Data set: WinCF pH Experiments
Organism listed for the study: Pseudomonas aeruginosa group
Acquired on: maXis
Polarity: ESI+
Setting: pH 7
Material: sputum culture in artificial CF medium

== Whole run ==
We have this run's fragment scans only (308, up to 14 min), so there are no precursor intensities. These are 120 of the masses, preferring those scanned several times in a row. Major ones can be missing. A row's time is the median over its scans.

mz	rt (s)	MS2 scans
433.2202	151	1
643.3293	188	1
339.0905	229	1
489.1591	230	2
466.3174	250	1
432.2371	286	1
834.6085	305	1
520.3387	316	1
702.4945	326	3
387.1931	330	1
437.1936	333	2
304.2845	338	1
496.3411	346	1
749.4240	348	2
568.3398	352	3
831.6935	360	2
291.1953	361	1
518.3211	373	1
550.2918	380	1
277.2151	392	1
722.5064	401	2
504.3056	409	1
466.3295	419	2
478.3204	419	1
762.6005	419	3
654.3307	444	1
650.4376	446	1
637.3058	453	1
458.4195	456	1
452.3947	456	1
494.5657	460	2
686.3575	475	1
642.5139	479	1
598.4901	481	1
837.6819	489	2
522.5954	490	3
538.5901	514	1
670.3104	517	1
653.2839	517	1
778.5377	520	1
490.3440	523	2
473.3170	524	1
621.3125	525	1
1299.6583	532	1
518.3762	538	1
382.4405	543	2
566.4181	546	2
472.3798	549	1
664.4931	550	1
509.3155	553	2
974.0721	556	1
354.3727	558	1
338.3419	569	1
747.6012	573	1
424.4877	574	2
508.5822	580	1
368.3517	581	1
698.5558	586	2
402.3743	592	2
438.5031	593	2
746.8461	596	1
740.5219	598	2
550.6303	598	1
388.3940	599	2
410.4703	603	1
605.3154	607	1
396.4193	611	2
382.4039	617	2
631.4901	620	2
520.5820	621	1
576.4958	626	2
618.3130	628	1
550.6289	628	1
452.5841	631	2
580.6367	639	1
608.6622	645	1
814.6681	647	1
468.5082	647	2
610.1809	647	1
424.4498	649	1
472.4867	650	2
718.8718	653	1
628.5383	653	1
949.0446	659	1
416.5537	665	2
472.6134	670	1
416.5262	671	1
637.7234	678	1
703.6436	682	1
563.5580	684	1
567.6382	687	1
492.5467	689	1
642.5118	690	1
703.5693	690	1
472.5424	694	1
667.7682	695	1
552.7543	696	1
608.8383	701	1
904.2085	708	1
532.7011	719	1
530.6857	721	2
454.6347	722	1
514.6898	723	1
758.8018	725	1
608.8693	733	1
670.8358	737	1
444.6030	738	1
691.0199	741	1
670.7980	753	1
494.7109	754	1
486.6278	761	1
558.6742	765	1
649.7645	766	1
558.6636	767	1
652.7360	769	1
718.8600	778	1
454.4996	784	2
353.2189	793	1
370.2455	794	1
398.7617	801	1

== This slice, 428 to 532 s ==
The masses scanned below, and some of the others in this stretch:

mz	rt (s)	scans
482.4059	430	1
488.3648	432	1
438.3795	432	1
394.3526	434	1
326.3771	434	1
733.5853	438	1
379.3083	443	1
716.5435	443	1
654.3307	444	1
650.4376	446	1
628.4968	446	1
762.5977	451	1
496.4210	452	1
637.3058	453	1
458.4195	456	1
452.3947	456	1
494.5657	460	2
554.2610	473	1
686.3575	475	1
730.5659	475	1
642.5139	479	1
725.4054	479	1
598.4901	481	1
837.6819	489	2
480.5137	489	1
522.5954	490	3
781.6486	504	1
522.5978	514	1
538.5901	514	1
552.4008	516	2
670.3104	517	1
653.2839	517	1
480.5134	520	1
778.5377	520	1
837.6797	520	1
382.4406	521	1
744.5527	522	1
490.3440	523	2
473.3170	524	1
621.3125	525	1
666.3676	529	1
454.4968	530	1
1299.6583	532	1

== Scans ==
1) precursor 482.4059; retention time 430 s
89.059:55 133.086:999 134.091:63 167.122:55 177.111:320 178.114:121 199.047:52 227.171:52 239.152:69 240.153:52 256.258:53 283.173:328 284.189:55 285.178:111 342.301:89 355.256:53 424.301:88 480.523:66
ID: Ion formula probably C25H56NO7+. This spectrum alone may not be enough to confirm it.
Possible structures for C25H52O7 [M+NH4]+ (probability):
  CCCCCCCCCCCCCOCCOCCOCCOCCOCCOCCO 0.16
  CCCCCCCCCCCC(C)OCCOCCOCCOCCOCCOCCO (in silico) 0.03
  not listed 0.81

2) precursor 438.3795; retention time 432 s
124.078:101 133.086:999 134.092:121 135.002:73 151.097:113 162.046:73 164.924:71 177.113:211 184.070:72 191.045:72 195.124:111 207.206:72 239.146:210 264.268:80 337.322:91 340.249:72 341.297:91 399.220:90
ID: Ion formula probably C23H52NO6+. This spectrum alone may not be enough to confirm it.
Fragment ions:
  151.097: C6H15O4+
Possible structures for C23H48O6 [M+NH4]+ (probability):
  2-[2-[2-[2-(2-tridecoxyethoxy)ethoxy]ethoxy]ethoxy]ethanol, CCCCCCCCCCCCCOCCOCCOCCOCCOCCO 0.15
  not listed 0.85

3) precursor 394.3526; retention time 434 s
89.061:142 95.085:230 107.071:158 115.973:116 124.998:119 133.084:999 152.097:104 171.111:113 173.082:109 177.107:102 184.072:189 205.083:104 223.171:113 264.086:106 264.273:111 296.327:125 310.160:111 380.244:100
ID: Ion formula probably C21H48NO5+. Some main peaks are unassigned, so the spectrum may be mixed.

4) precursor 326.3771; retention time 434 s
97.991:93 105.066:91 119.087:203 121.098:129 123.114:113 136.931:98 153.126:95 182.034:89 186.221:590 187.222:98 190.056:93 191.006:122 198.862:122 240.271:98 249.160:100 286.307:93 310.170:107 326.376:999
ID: Tentatively Didecyl-dimethylammonium, CCCCCCCCCC[N+](C)(C)CCCCCCCCCC or a related isomer (C22H48N, [M]+).

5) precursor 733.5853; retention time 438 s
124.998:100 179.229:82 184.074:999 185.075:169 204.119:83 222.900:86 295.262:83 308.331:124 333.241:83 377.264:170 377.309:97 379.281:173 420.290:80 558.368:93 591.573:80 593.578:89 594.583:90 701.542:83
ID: Ion formula probably C40H82N2O7P+.
Fragment ions:
  124.998: C4HN2O3+
  184.074: C5H15NO4P+
  295.262: C19H35O2+
  308.331: C21H42N+
  333.241: C21H33O3+
  594.583: C38H76NO3+ (loss of C2H6NO4P)

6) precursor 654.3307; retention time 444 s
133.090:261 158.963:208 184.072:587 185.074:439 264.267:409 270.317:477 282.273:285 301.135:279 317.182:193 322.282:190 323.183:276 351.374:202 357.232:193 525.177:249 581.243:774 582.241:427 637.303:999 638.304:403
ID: Ion formula probably C33H54NO8P2+. This spectrum alone may not be enough to confirm it.
Fragment ions:
  264.267: C18H34N+
  270.317: C18H40N+
  323.183: C18H27O5+
  525.177: C25H35O8P2+ (loss of C8H19N)
  581.243: C29H43O8P2+ (loss of C4H11N)
  582.241: C28H42NO8P2+ (loss of C5H12)
  637.303: C33H51O8P2+ (loss of NH3)

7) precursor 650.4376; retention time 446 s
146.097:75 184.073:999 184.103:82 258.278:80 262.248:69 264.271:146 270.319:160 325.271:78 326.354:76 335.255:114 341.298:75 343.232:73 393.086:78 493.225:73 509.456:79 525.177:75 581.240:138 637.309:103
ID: Likely the lipid PC 25:1;O (C33H64NO9P, [M+H]+).
Fragment ions:
  146.097: C10H12N+
  184.073: C5H15NO4P+
  258.278: C16H36NO+
  509.456: C32H61O4+ (loss of CH4NO5P)

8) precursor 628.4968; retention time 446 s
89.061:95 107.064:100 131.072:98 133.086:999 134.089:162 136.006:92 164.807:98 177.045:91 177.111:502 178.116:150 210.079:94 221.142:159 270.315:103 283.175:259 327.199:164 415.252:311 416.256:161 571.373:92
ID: C32H70NO10+; most likely C32H66O10 as [M+NH4]+. No structure assigned.
Fragment ions:
  89.061: C4H9O2+
  133.086: C6H13O3+
  177.111: C8H17O4+
  221.142: C13H19NO2+•
  270.315: C18H40N+
  283.175: C12H27O7+
  327.199: C14H31O8+
  415.252: C18H39O10+
Possible structures for C32H66O10 [M+NH4]+ (probability):
  CCCCCCCCCCCCCCOCCOCCOCCOCCOCCOCCOCCOCCOCCO 0.45
  CC(C)(C)OCCCCCCCCCCCCOCCOCCOCCOCCOCCOCCOCCOCCO 0.03
  not listed 0.52

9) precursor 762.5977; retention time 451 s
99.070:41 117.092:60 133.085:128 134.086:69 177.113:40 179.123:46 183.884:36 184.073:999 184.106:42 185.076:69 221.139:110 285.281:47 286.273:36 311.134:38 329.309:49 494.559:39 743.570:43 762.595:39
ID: Lipid: PC 34:0 (C42H84NO8P, [M+H]+).
Fragment ions:
  184.073: C5H15NO4P+
  762.595: precursor

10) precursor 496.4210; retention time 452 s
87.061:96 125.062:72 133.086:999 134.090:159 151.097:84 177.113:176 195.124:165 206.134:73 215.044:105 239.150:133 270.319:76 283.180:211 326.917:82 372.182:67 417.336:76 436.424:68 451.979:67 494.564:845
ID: C26H58NO7+; most likely C26H54O7 as [M+NH4]+. No structure assigned.

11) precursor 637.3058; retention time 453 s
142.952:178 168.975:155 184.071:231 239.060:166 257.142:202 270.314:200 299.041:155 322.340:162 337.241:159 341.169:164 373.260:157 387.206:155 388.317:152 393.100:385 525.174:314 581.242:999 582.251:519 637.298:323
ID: Precursor loses C4H8 to 581.242.

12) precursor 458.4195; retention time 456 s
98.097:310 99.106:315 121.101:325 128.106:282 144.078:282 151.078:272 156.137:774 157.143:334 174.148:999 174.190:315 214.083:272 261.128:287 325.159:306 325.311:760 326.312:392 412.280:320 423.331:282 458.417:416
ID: Ion formula probably C27H56NO4+.

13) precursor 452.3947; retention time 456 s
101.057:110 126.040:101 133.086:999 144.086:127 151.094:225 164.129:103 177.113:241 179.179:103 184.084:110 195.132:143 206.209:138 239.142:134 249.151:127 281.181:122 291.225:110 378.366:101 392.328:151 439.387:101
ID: Ion formula probably C24H54NO6+.

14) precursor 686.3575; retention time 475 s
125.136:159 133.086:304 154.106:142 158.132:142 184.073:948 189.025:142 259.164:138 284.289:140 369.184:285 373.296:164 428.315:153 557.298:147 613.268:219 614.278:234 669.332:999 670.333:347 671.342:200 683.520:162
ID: Ranked ion formulas (unconfirmed): C41H49N3NaO5+ 0.09. Precursor loses NH3 to 669.332. Small ions: 133.086 C6H13O3+. Possible markers: 133.086 (polyethylene glycol unit).

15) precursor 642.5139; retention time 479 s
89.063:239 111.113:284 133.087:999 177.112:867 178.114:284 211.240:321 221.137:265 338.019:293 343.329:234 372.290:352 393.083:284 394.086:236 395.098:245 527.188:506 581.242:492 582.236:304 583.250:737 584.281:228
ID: C33H72NO10+; most likely C33H68O10 as [M+NH4]+. No structure assigned. Some main peaks are unassigned, so the spectrum may be mixed.

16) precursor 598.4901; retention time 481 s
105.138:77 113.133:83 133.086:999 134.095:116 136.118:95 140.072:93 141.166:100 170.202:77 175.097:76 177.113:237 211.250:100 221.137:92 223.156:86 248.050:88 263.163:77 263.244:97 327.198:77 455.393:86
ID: Ion formula probably C31H68NO9+.
Fragment ions:
  113.133: C8H17+
  175.097: C8H15O4+
  263.163: C16H23O3+
Possible structures for C31H64O9 [M+NH4]+ (probability):
  CCCCCCCCCCCCCCCOCCOCCOCCOCCOCCOCCOCCOCCO 0.15
  CC(C)(C)OCCCCCCCCCCCCCOCCOCCOCCOCCOCCOCCOCCO 0.07
  not listed 0.78

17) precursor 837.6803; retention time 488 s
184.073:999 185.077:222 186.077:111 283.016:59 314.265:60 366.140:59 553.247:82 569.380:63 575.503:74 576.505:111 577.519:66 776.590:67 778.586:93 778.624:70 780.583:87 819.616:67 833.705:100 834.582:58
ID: A weak lead: SM 44:4;O2, C49H93N2O6P, [M+H]+. This scan alone may not settle the call.
Fragment ions:
  184.073: C5H15NO4P+

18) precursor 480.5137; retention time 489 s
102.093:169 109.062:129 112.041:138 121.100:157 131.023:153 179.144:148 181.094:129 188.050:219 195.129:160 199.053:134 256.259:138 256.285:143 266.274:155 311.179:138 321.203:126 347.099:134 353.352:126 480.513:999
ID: Ion formula probably C32H66NO+. Some main peaks are unassigned, so the spectrum may be mixed.

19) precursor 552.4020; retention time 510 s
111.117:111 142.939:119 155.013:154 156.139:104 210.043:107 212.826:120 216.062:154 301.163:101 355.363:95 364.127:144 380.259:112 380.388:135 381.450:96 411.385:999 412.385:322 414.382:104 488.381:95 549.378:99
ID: Level 3: LPE 23:0 | C28H58NO7P | [M+H]+.
Fragment ions:
  111.117: C8H15+
  156.139: C9H18NO+
  210.043: C10H11O3P+•
  216.062: C5H15NO6P+
  380.388: C25H50NO+ (loss of C3H9O6P)
  411.385: C26H51O3+ (loss of C2H8NO4P)

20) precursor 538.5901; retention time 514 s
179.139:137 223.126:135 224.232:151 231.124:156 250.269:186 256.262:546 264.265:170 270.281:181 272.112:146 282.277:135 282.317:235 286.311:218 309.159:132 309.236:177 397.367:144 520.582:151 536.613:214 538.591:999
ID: Ion formula probably C36H76NO+. This scan alone may not settle the call.

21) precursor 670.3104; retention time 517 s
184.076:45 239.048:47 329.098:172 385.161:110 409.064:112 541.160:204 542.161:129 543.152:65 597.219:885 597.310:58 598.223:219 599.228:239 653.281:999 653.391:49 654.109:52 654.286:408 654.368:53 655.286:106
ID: Precursor loses NH3 to 653.281.

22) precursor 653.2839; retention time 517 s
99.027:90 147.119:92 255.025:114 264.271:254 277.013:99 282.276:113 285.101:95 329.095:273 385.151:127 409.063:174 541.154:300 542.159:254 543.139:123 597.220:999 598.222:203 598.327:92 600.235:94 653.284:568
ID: Precursor loses C4H8 to 597.220.

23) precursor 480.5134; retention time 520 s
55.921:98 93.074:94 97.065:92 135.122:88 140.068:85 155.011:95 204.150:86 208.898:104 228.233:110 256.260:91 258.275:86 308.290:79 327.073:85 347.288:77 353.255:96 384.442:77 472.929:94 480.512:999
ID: Ion formula probably C32H66NO+.

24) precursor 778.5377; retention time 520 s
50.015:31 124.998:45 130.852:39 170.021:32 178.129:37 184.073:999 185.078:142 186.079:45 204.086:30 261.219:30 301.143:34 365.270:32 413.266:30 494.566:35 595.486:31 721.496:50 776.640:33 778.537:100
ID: PC 36:6, C44H76NO8P, [M+H]+; phosphatidylcholine by its class-specific fragments.
Fragment ions:
  184.073: C5H15NO4P+
  778.537: precursor

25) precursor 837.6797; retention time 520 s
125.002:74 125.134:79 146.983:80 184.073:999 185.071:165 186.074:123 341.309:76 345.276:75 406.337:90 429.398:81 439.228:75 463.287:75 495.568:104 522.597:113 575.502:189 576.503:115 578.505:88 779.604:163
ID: A weak lead: SM 44:4;O2, C49H93N2O6P, [M+H]+. This scan alone may not settle the call.
Fragment ions:
  184.073: C5H15NO4P+
  522.597: C36H76N+
  779.604: C45H84N2O6P+ (loss of C4H10)

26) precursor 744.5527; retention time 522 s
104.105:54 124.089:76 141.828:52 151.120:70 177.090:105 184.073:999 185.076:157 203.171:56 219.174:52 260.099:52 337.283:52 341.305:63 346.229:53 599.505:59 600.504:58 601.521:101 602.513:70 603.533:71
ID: Ion formula probably C41H79NO8P+. Likely class: Glycerophospholipids.
Fragment ions:
  177.090: C11H13O2+
  184.073: C5H15NO4P+
  219.174: C15H23O+
  341.305: C21H41O3+
  599.505: C39H67O4+
  601.521: C39H69O4+
  602.513: C38H68NO4+
  603.533: C39H71O4+ (loss of C2H8NO4P)

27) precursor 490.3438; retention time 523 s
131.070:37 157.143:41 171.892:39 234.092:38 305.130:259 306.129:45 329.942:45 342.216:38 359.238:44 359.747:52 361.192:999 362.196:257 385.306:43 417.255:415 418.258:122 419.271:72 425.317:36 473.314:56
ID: Ion formula probably C29H49NO3P+.
Fragment ions:
  305.130: C17H22O3P+ (loss of C12H27N)
  361.192: C21H30O3P+ (loss of C8H19N)
  417.255: C25H38O3P+ (loss of C4H11N)
  419.271: C25H40O3P+ (loss of C4H9N)
Possible structures for C29H45O3P [M+NH4]+ (probability):
  CC(C)(C)c1ccc(OP(C)(=O)Oc2ccc(C(C)(C)C)cc2C(C)(C)C)c(C(C)(C)C)c1 0.24
  bis(2,4-ditert-butylphenyl) methyl phosphite, COP(Oc1ccc(C(C)(C)C)cc1C(C)(C)C)Oc1ccc(C(C)(C)C)cc1C(C)(C)C 0.07
  not listed 0.69

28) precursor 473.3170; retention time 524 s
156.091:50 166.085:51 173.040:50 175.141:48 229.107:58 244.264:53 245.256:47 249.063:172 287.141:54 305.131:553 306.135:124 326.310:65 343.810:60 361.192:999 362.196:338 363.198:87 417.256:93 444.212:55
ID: Ion formula probably C31H41N2O2+. Another ion of the same compound would help confirm this.

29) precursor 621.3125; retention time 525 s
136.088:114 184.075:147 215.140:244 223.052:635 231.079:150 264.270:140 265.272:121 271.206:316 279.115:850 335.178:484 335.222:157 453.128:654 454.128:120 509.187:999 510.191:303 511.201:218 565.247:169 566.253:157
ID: Tentatively CC(C)(C)c1ccc(OP2OCC3(CO2)COP(=O)(Oc2ccc(C(C)(C)C)cc2C(C)(C)C)OC3)c(C(C)(C)C)c1 or a related isomer (C33H50O7P2, [M+H]+).
Fragment ions:
  136.088: C9H12O+•
  223.052: C11H12O3P+
  231.079: C17H11O+
  271.206: C19H27O+
  335.222: C20H31O4+
  454.128: C21H28O7P2+•
  509.187: C25H35O7P2+ (loss of C8H16)
  511.201: C25H37O7P2+ (loss of C8H14)
  565.247: C29H43O7P2+ (loss of C4H8)
  566.253: C29H44O7P2+•
Possible structures for C33H50O7P2 [M+H]+ (probability):
  CC(C)(C)c1ccc(OP2OCC3(CO2)COP(=O)(Oc2ccc(C(C)(C)C)cc2C(C)(C)C)OC3)c(C(C)(C)C)c1 0.25
  not listed 0.75

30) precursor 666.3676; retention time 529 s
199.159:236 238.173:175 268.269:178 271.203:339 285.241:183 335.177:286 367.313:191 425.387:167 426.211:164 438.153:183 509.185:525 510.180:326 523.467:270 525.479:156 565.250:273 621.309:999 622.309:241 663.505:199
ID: Precursor loses C2H7N to 621.309.

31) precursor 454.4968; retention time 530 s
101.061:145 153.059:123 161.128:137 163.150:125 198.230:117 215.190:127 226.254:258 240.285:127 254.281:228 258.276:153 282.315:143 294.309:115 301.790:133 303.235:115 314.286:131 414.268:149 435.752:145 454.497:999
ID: Ion formula probably C30H64NO+. This scan alone may not settle the call. Some main peaks are unassigned, so the spectrum may be mixed.

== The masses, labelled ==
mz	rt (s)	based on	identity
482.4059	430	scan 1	tentatively C25H56NO7+
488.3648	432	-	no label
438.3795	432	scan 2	tentatively C23H52NO6+
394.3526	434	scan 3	tentatively C21H48NO5+ (the spectrum may be mixed)
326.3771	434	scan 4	tentatively Didecyl-dimethylammonium or an isomer, C22H48N [M]+, usually a lab contaminant
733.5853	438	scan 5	tentatively C40H82N2O7P+
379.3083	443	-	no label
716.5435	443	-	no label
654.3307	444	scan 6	tentatively C33H54NO8P2+
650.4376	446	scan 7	likely PC 25:1;O, C33H64NO9P [M+H]+
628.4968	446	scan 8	probably C32H66O10 [M+NH4]+
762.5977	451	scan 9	PC 34:0, C42H84NO8P [M+H]+
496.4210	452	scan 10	probably C26H54O7 [M+NH4]+
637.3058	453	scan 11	no label
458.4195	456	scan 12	tentatively C27H56NO4+
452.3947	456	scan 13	tentatively C24H54NO6+
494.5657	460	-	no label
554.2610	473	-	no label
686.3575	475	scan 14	no label
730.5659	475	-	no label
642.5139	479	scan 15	probably C33H68O10 [M+NH4]+ (the spectrum may be mixed)
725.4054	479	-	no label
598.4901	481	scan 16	tentatively C31H68NO9+
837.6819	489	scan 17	tentatively SM 44:4;O2, C49H93N2O6P [M+H]+
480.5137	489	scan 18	tentatively C32H66NO+ (the spectrum may be mixed)
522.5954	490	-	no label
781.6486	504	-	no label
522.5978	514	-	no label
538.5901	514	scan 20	tentatively C36H76NO+
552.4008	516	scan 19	LPE 23:0, C28H58NO7P [M+H]+
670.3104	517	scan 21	no label
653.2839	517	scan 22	no label
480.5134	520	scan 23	tentatively C32H66NO+
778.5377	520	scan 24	PC 36:6, C44H76NO8P [M+H]+
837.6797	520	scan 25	tentatively SM 44:4;O2, C49H93N2O6P [M+H]+
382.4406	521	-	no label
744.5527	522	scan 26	tentatively C41H79NO8P+
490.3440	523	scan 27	tentatively C29H49NO3P+
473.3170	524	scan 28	tentatively C31H41N2O2+
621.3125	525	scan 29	tentatively CC(C)(C)c1ccc(OP2OCC3(CO2)COP(=O)(Oc2ccc(C(C)(C)C)cc2C(C)(C)C)OC3)c(C(C)(C)C)c1 or an isomer, C33H50O7P2 [M+H]+, usually a lab contaminant
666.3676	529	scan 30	no label
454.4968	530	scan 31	tentatively C30H64NO+ (the spectrum may be mixed)
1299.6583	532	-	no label